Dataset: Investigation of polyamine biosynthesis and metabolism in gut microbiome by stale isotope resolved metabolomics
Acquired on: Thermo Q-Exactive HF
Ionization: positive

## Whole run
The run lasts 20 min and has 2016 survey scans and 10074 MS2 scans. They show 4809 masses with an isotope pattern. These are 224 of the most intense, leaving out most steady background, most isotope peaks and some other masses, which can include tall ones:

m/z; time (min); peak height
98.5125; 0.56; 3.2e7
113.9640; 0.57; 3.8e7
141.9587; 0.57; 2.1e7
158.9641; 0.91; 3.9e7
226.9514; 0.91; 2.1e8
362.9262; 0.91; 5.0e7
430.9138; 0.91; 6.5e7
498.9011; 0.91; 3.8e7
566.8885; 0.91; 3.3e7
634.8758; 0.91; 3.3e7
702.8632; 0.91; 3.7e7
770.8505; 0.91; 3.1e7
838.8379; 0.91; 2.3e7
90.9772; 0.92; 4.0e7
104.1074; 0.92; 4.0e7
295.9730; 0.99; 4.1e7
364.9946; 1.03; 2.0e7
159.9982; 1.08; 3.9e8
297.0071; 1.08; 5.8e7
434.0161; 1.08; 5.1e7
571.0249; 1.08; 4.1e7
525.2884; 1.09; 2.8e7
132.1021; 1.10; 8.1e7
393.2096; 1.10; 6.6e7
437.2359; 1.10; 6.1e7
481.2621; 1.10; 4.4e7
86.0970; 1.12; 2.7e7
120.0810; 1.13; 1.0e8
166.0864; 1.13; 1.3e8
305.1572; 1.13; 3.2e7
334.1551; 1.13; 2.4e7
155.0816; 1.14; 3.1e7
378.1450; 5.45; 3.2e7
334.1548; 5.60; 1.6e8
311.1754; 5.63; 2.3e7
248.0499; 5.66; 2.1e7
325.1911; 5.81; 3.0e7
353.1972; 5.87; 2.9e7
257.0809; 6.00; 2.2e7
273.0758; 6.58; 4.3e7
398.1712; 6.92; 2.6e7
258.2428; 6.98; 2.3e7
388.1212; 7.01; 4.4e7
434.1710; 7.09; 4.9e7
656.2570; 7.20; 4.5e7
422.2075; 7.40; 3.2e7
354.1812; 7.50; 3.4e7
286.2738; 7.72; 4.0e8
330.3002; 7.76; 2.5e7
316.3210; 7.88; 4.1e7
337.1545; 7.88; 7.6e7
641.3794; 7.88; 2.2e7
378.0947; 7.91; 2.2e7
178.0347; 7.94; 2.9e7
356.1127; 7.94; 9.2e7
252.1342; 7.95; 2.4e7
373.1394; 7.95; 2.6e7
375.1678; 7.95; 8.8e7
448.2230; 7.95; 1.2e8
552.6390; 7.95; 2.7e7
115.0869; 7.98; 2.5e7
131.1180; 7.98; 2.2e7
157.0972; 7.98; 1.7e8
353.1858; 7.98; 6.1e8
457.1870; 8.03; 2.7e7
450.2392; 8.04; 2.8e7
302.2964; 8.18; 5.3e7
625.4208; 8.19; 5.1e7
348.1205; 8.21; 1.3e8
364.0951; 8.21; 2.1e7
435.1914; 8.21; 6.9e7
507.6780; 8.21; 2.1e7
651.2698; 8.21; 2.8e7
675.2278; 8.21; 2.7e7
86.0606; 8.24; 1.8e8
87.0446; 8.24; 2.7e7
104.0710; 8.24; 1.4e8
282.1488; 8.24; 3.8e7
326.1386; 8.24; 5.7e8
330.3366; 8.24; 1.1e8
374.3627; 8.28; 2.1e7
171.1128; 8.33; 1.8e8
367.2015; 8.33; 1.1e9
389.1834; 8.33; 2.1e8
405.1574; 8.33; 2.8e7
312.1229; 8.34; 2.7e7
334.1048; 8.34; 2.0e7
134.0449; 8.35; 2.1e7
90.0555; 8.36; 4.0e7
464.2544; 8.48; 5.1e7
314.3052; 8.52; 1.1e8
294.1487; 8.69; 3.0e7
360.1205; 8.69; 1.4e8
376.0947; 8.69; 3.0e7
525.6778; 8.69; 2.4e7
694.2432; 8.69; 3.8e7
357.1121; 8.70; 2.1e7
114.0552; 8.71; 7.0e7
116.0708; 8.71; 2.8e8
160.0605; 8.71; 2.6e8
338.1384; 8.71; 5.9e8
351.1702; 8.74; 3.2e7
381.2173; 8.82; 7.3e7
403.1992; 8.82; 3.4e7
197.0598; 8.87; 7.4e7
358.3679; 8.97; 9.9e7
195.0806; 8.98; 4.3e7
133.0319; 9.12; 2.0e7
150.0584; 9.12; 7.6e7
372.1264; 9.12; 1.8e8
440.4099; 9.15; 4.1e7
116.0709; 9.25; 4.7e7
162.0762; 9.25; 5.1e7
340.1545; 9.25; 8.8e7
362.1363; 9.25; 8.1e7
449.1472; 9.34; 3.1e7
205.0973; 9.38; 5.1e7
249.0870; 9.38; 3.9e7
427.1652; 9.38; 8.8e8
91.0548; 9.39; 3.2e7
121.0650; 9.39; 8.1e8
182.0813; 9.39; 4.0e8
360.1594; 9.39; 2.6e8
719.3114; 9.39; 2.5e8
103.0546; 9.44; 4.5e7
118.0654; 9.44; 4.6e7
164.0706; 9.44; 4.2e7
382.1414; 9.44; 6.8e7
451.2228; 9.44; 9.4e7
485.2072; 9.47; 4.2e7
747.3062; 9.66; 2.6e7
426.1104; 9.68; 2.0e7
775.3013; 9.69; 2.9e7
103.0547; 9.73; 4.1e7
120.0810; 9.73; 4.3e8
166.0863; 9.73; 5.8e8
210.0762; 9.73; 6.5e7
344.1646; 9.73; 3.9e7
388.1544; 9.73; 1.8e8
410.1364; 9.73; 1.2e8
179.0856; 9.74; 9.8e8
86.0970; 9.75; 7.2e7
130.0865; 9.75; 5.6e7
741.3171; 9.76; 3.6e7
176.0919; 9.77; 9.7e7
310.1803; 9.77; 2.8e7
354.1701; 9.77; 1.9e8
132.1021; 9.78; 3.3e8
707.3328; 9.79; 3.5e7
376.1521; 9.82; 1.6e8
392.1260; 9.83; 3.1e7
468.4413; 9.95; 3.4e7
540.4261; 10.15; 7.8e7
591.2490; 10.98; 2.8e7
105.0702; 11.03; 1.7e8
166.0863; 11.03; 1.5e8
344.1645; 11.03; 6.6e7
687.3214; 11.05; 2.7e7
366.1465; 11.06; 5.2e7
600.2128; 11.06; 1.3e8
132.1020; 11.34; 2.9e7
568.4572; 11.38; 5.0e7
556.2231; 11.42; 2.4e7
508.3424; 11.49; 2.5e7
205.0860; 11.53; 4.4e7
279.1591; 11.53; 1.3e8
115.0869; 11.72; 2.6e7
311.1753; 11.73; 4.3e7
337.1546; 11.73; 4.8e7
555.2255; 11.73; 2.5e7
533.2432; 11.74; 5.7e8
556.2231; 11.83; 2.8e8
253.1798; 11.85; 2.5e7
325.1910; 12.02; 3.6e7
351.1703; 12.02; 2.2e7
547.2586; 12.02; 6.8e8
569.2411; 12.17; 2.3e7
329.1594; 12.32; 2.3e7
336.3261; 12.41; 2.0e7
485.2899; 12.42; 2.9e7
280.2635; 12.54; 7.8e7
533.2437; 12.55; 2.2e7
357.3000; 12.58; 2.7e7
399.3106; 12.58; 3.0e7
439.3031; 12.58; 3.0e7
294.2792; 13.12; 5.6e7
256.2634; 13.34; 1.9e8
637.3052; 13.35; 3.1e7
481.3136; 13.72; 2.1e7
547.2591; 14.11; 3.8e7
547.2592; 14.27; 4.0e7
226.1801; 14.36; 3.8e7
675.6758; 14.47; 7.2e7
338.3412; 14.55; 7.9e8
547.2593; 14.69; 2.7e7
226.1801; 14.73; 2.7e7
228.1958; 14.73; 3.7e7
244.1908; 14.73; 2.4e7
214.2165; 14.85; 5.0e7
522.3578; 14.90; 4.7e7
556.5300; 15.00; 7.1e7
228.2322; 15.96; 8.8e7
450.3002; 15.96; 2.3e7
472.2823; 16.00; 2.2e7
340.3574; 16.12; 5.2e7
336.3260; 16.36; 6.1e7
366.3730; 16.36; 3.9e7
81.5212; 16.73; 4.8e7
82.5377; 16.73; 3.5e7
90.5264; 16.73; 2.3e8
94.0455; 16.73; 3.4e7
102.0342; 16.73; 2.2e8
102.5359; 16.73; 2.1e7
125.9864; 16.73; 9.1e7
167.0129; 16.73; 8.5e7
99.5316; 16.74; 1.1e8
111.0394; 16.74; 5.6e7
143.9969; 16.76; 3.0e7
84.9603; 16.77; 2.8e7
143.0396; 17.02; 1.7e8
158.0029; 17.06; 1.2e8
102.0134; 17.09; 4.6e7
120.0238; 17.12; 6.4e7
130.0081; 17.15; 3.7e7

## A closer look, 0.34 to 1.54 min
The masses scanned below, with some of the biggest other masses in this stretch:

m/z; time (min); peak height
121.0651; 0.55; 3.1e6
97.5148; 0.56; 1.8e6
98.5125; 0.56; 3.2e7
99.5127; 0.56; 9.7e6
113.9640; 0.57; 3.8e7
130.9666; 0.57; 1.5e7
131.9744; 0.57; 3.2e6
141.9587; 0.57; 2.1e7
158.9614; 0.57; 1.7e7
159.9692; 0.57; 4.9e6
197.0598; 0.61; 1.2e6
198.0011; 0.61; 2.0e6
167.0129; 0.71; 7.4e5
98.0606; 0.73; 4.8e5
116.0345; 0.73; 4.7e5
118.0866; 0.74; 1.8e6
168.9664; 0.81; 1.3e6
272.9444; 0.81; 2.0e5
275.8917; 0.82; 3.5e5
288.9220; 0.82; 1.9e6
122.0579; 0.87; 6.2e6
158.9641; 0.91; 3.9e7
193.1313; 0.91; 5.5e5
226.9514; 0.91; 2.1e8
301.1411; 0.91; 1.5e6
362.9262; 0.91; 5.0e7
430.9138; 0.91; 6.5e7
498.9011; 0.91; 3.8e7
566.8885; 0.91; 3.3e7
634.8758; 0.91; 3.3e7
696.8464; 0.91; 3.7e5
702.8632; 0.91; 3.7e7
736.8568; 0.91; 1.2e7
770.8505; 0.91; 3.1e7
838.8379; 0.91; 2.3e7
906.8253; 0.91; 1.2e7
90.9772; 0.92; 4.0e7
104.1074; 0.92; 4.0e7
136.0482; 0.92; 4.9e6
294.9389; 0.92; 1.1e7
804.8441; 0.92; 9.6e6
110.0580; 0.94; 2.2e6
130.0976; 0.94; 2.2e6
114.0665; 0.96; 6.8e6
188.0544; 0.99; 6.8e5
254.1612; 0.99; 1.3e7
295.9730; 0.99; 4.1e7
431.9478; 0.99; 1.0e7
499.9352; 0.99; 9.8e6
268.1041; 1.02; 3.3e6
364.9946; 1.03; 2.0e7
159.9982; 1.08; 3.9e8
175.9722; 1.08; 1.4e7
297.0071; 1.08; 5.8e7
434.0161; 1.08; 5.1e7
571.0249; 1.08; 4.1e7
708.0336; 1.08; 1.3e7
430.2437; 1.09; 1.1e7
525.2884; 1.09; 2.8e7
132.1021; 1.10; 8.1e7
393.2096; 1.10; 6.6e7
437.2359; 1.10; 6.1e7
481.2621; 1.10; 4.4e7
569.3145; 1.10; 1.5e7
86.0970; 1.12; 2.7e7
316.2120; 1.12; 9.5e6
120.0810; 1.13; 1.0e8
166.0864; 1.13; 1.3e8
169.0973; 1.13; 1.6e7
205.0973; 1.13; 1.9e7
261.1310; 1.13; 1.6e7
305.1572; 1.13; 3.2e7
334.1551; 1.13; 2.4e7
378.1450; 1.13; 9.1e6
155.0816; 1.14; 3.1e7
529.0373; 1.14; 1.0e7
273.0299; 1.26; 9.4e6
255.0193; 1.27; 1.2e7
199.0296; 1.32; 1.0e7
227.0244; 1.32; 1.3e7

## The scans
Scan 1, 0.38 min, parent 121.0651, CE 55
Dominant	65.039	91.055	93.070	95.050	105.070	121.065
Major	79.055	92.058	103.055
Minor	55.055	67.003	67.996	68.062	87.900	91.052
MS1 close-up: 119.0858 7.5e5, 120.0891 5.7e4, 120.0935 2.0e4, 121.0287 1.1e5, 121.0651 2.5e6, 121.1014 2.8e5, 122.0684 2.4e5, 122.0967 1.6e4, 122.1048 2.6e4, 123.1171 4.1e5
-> Ion formula C8H9O+; adduct and structure open.
Assigned peaks:
m/z 55.055 C4H7+ (C4H2O lost)
m/z 65.039 C5H5+ (C3H4O lost)
m/z 79.055 C6H7+ (C2H2O lost)
m/z 91.055 C7H7+ (CH2O lost)
m/z 93.070 C7H9+ (CO lost)
m/z 95.050 C6H7O+ (C2H2 lost)
m/z 103.055 C8H7+ (H2O lost)
m/z 121.065 precursor

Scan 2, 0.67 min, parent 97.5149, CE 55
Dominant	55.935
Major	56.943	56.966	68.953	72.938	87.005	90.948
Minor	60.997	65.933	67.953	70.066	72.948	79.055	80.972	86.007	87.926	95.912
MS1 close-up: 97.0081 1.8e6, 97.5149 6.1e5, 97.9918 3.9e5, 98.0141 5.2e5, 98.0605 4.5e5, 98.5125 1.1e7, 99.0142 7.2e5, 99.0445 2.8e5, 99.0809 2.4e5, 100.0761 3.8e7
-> No formula scored well. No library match. The spectrum may be mixed.

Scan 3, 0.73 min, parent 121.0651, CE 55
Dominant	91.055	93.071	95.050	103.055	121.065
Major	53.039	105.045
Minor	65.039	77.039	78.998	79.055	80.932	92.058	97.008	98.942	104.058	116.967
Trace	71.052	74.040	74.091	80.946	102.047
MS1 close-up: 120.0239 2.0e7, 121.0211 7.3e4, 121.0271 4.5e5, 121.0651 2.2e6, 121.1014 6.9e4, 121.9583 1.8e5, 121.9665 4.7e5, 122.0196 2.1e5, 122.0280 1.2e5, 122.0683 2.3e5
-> Ion formula C8H9O+; adduct and structure open. Likely class: Benzene and substituted derivatives.
Assigned peaks:
m/z 53.039 C4H5+ (C4H4O lost)
m/z 65.039 C5H5+ (C3H4O lost)
m/z 77.039 C6H5+ (C2H4O lost)
m/z 79.055 C6H7+ (C2H2O lost)
m/z 91.055 C7H7+ (CH2O lost)
m/z 93.071 C7H9+ (CO lost)
m/z 95.050 C6H7O+ (C2H2 lost)
m/z 103.055 C8H7+ (H2O lost)
m/z 121.065 precursor

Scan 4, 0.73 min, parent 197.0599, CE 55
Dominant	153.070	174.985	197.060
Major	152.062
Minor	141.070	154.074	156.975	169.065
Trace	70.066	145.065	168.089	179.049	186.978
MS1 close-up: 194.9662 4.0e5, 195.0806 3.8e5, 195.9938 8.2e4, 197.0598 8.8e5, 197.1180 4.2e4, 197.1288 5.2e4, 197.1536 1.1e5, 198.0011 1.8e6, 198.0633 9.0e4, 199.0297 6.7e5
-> Ion C13H9O2+, likely [M+H]+ of C13H8O2; structure open.

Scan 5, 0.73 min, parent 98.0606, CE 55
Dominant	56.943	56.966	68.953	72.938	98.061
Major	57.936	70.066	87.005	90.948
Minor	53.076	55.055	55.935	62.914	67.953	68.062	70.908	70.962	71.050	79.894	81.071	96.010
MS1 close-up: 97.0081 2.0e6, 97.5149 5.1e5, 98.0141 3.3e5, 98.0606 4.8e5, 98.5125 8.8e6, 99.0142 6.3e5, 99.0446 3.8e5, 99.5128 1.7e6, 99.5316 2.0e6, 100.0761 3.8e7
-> Ion formula C5H8NO+; adduct and structure open. Some main peaks are unassigned, so the spectrum may be mixed. The spectrum may be mixed.

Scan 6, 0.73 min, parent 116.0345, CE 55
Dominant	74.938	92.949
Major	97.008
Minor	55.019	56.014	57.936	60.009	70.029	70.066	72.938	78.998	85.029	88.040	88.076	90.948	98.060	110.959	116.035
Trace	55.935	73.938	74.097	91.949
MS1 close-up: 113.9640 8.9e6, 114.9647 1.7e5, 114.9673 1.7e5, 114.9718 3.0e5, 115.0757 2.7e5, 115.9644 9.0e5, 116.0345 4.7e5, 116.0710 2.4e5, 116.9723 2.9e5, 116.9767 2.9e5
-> Tentative composition C4H6NO3+. This spectrum alone may not be enough to confirm it. Some main peaks are unassigned, so the spectrum may be mixed. The spectrum may be mixed.

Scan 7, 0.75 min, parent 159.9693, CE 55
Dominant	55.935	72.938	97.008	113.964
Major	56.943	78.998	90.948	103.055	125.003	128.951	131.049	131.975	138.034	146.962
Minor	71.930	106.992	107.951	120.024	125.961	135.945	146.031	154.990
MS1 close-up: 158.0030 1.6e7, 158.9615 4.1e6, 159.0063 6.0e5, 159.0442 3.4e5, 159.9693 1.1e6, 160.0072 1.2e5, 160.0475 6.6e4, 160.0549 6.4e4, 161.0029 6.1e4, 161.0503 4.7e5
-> Losses from the precursor: CO to 131.975, CH2O2 to 113.964. No formula scored well. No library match.

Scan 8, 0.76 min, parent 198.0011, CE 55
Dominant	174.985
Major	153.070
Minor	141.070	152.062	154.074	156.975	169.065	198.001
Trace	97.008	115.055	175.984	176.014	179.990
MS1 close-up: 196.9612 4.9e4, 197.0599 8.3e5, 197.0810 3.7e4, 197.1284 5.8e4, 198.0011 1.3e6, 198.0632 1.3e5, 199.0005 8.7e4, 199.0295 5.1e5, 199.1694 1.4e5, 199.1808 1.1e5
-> Reads as calcium adduct ion (CaC5H8N3OS+).

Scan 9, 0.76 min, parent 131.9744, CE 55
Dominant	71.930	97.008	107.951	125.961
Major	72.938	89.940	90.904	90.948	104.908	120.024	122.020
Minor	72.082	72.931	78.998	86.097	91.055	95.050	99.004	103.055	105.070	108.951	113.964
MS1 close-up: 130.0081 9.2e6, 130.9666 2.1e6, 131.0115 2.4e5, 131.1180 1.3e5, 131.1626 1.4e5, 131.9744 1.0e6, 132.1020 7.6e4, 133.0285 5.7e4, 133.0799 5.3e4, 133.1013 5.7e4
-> Likely inorganic or metal-containing ion. This scan alone may not settle the call.

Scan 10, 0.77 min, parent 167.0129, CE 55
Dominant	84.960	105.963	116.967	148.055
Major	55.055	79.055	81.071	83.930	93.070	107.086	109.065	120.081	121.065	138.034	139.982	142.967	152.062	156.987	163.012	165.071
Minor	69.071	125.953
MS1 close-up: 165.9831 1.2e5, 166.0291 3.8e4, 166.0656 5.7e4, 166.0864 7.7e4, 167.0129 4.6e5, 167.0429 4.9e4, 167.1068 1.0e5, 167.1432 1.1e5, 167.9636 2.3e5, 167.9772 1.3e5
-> Likely inorganic or metal-containing ion.

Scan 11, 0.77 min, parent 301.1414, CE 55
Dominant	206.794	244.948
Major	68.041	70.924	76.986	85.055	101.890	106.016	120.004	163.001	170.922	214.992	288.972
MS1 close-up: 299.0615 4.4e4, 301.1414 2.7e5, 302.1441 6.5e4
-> Ion formula C16H22NaO4+; adduct and structure open. Another ion of the same compound would help confirm this. Some main peaks are unassigned, so the spectrum may be mixed.

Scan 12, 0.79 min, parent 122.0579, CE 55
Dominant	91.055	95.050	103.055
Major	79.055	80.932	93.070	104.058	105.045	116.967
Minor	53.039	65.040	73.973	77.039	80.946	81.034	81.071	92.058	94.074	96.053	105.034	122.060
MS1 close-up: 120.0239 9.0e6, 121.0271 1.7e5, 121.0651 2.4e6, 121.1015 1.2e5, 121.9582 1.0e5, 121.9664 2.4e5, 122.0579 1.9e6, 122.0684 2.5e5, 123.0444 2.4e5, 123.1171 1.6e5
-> Tentative composition C7H8NO+. Some main peaks are unassigned, so the spectrum may be mixed.

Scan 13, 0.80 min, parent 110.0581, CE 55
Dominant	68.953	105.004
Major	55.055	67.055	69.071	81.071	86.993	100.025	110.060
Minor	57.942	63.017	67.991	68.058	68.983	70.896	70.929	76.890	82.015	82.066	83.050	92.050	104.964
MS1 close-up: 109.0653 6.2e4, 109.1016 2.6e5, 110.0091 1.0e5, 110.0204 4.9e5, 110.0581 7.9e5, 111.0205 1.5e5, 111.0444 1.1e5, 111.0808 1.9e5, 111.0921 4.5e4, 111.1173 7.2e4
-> Ion C6H8NO+, likely [M+H]+ of C6H7NO; structure open. Some main peaks are unassigned, so the spectrum may be mixed.

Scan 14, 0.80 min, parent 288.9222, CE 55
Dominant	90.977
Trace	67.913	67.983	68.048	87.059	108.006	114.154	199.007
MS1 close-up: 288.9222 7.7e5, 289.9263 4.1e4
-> Likely inorganic or metal-containing ion.

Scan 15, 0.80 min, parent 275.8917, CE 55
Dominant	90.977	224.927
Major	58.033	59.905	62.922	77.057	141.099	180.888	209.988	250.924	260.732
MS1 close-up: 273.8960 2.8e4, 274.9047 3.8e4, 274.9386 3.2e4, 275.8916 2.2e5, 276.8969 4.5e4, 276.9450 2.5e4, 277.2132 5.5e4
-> Likely inorganic or metal-containing ion.

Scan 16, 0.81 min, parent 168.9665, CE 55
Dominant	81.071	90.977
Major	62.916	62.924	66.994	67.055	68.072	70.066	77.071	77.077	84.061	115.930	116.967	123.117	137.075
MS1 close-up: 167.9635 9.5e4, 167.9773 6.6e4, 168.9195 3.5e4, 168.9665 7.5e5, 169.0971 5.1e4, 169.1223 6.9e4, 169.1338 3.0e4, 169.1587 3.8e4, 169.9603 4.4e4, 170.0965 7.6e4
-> No formula scored well. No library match.

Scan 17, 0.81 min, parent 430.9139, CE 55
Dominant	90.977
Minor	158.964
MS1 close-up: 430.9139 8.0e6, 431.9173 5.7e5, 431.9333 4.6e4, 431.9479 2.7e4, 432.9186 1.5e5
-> Likely salt cluster ion.

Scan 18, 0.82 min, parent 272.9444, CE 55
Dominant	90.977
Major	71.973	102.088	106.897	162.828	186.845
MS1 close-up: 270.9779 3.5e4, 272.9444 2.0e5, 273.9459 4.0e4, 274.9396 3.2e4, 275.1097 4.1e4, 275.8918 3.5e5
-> Likely inorganic or metal-containing ion.

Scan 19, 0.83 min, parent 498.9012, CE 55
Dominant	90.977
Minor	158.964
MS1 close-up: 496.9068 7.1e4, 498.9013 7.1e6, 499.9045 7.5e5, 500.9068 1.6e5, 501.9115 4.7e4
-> Likely salt cluster ion.

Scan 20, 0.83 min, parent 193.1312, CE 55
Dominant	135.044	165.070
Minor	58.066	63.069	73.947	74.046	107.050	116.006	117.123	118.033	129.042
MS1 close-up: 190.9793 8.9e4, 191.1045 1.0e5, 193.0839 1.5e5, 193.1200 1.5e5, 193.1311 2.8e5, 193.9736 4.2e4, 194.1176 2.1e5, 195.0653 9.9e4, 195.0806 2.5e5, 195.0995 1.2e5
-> Tentative composition C9H18N2NaO+. Another ion of the same compound would help confirm this. Some main peaks are unassigned, so the spectrum may be mixed. The spectrum may be mixed.

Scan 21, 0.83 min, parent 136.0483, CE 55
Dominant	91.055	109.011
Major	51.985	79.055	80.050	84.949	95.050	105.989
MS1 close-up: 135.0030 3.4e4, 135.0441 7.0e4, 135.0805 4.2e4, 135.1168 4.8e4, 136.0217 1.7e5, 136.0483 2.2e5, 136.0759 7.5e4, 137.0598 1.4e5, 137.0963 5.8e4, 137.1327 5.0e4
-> Ion formula C4H7N3NaO+; adduct and structure open. Another ion of the same compound would help confirm this. The spectrum may be mixed.

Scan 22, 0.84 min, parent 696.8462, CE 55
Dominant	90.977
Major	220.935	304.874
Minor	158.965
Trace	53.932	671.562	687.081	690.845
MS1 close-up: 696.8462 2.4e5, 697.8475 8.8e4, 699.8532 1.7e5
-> Likely inorganic or metal-containing ion.

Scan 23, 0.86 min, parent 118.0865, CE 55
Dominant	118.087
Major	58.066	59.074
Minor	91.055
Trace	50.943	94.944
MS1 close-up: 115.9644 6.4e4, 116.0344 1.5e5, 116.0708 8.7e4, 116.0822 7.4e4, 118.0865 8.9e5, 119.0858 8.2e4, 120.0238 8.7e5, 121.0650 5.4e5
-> Ion formula C5H12NO2+; adduct and structure open.
Assigned peaks:
m/z 58.066 C3H8N+ (C2H4O2 lost)
m/z 118.087 precursor

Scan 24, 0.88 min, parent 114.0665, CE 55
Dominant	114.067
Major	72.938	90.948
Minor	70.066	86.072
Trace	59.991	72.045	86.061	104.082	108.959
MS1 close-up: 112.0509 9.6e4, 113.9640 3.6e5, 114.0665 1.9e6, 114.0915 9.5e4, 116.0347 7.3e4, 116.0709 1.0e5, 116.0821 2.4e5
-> [M+H]+ of C4H7N3O; best candidate, uncertain: Creatinine, CN1CC(=O)NC1=N.

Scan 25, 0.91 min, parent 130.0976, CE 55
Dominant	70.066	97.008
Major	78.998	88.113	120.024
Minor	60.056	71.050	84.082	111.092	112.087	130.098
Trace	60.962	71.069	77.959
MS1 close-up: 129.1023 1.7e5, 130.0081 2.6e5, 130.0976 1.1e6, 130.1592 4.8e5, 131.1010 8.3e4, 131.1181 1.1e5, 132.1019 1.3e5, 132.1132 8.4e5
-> Ion formula C5H12N3O+; adduct and structure open.

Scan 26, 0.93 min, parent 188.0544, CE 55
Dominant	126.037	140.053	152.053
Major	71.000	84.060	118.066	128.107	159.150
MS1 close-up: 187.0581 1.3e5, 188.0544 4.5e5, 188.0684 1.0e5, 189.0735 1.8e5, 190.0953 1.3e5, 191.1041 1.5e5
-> Ion formula C6H7N5NaO+; adduct and structure open. Another ion of the same compound would help confirm this.

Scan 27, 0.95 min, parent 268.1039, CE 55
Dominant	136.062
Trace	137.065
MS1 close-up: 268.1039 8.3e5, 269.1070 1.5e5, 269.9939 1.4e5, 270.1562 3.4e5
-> Adenosine, Nc1ncnc2c1ncn2C1OC(CO)C(O)C1O; C10H13N5O4, [M+H]+. No standard was run.
Assigned peaks:
m/z 136.062 C5H6N5+ protonated adenine
Structure candidates for C10H13N5O4 [M+H]+, most likely first:
Adenosine, Nc1ncnc2c1ncn2C1OC(CO)C(O)C1O, p=0.92
something else, p=0.08

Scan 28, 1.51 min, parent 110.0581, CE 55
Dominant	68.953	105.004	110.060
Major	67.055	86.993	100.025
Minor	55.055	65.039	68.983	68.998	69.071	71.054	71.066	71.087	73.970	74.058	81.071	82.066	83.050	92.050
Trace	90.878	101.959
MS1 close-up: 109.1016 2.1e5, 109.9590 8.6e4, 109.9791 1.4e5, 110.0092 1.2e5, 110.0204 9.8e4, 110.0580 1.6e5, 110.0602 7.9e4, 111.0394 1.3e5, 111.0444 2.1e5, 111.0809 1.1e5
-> Tentative composition C6H8NO+. Some main peaks are unassigned, so the spectrum may be mixed. The spectrum may be mixed.

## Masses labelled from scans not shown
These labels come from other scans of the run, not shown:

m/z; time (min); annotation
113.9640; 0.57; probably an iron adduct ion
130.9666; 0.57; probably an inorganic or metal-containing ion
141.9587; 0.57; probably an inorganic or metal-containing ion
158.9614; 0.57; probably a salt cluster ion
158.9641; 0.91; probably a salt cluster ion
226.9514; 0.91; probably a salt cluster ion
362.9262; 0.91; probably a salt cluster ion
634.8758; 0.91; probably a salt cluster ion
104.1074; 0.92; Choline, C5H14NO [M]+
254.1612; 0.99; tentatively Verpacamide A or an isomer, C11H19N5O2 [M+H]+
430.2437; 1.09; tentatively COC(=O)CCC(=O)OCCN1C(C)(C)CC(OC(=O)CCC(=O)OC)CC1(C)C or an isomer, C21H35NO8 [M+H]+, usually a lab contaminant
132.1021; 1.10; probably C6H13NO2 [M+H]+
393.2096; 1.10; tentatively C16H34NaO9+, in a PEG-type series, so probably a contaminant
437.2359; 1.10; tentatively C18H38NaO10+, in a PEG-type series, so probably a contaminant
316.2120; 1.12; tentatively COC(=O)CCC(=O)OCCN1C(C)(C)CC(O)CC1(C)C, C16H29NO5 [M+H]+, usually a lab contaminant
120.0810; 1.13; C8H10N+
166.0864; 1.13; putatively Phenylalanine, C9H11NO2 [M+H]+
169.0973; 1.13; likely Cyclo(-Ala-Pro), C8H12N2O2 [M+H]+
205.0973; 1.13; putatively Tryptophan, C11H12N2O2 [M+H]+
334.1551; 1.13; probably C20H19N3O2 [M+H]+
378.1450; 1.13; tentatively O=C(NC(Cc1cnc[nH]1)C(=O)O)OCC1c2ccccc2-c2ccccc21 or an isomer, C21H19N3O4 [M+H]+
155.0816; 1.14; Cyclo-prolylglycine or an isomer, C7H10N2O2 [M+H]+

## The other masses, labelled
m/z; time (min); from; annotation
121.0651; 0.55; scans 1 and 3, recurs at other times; C8H9O+ (perhaps background, or a peak's tail)
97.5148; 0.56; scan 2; unknown
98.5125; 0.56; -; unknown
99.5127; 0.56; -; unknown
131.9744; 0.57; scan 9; probably an inorganic or metal-containing ion
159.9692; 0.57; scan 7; unknown
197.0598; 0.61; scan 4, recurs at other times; probably C13H8O2 [M+H]+ (perhaps background, or a peak's tail)
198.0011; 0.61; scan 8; probably a calcium adduct ion
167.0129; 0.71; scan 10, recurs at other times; probably an inorganic or metal-containing ion (perhaps background, or a peak's tail)
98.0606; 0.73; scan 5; probably C5H8NO+ (the spectrum may be mixed)
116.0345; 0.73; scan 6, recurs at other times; tentatively C4H6NO3+ (the spectrum may be mixed) (perhaps background, or a peak's tail)
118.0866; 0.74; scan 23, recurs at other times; C5H12NO2+ (perhaps background, or a peak's tail)
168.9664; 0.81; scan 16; unknown
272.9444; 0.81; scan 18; probably an inorganic or metal-containing ion
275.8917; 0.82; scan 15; probably an inorganic or metal-containing ion
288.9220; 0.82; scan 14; probably an inorganic or metal-containing ion
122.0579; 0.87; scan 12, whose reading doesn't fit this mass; unknown
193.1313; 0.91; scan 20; tentatively C9H18N2NaO+ (the spectrum may be mixed)
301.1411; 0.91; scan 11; probably C16H22NaO4+ (the spectrum may be mixed)
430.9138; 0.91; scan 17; probably a salt cluster ion
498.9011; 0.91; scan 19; probably a salt cluster ion
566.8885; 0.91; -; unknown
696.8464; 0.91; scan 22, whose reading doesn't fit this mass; unknown
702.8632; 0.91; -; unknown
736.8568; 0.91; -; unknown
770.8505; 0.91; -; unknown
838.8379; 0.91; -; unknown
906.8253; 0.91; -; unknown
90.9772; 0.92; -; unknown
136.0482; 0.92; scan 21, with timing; probably [M+Na]+ of the molecule that gives 114.0665 (tentatively Creatinine)
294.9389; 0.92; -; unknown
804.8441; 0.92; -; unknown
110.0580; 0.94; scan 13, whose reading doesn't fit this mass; unknown
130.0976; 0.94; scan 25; probably C5H12N3O+
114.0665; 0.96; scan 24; tentatively Creatinine, C4H7N3O [M+H]+
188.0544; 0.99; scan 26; probably C6H7N5NaO+
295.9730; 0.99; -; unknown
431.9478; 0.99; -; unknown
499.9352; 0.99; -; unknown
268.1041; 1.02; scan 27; Adenosine, C10H13N5O4 [M+H]+
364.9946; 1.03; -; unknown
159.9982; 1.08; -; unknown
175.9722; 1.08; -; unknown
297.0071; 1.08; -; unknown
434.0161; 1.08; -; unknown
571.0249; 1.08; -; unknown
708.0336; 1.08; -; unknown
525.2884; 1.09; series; likely a PEG-type polymer or detergent, one of a series 44.026 Da apart in neutral mass
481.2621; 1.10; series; likely a PEG-type polymer or detergent, one of a series 44.026 Da apart in neutral mass
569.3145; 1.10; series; likely a PEG-type polymer or detergent, one of a series 44.026 Da apart in neutral mass
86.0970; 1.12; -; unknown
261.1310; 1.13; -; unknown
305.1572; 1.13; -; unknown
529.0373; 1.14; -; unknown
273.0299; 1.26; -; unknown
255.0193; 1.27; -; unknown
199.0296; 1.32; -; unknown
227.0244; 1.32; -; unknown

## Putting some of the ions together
- At 0.96 min, 2 masses probably come from one molecule, tentatively Creatinine (C4H7N3O): 114.0665 [M+H]+ and 136.0482 [M+Na]+.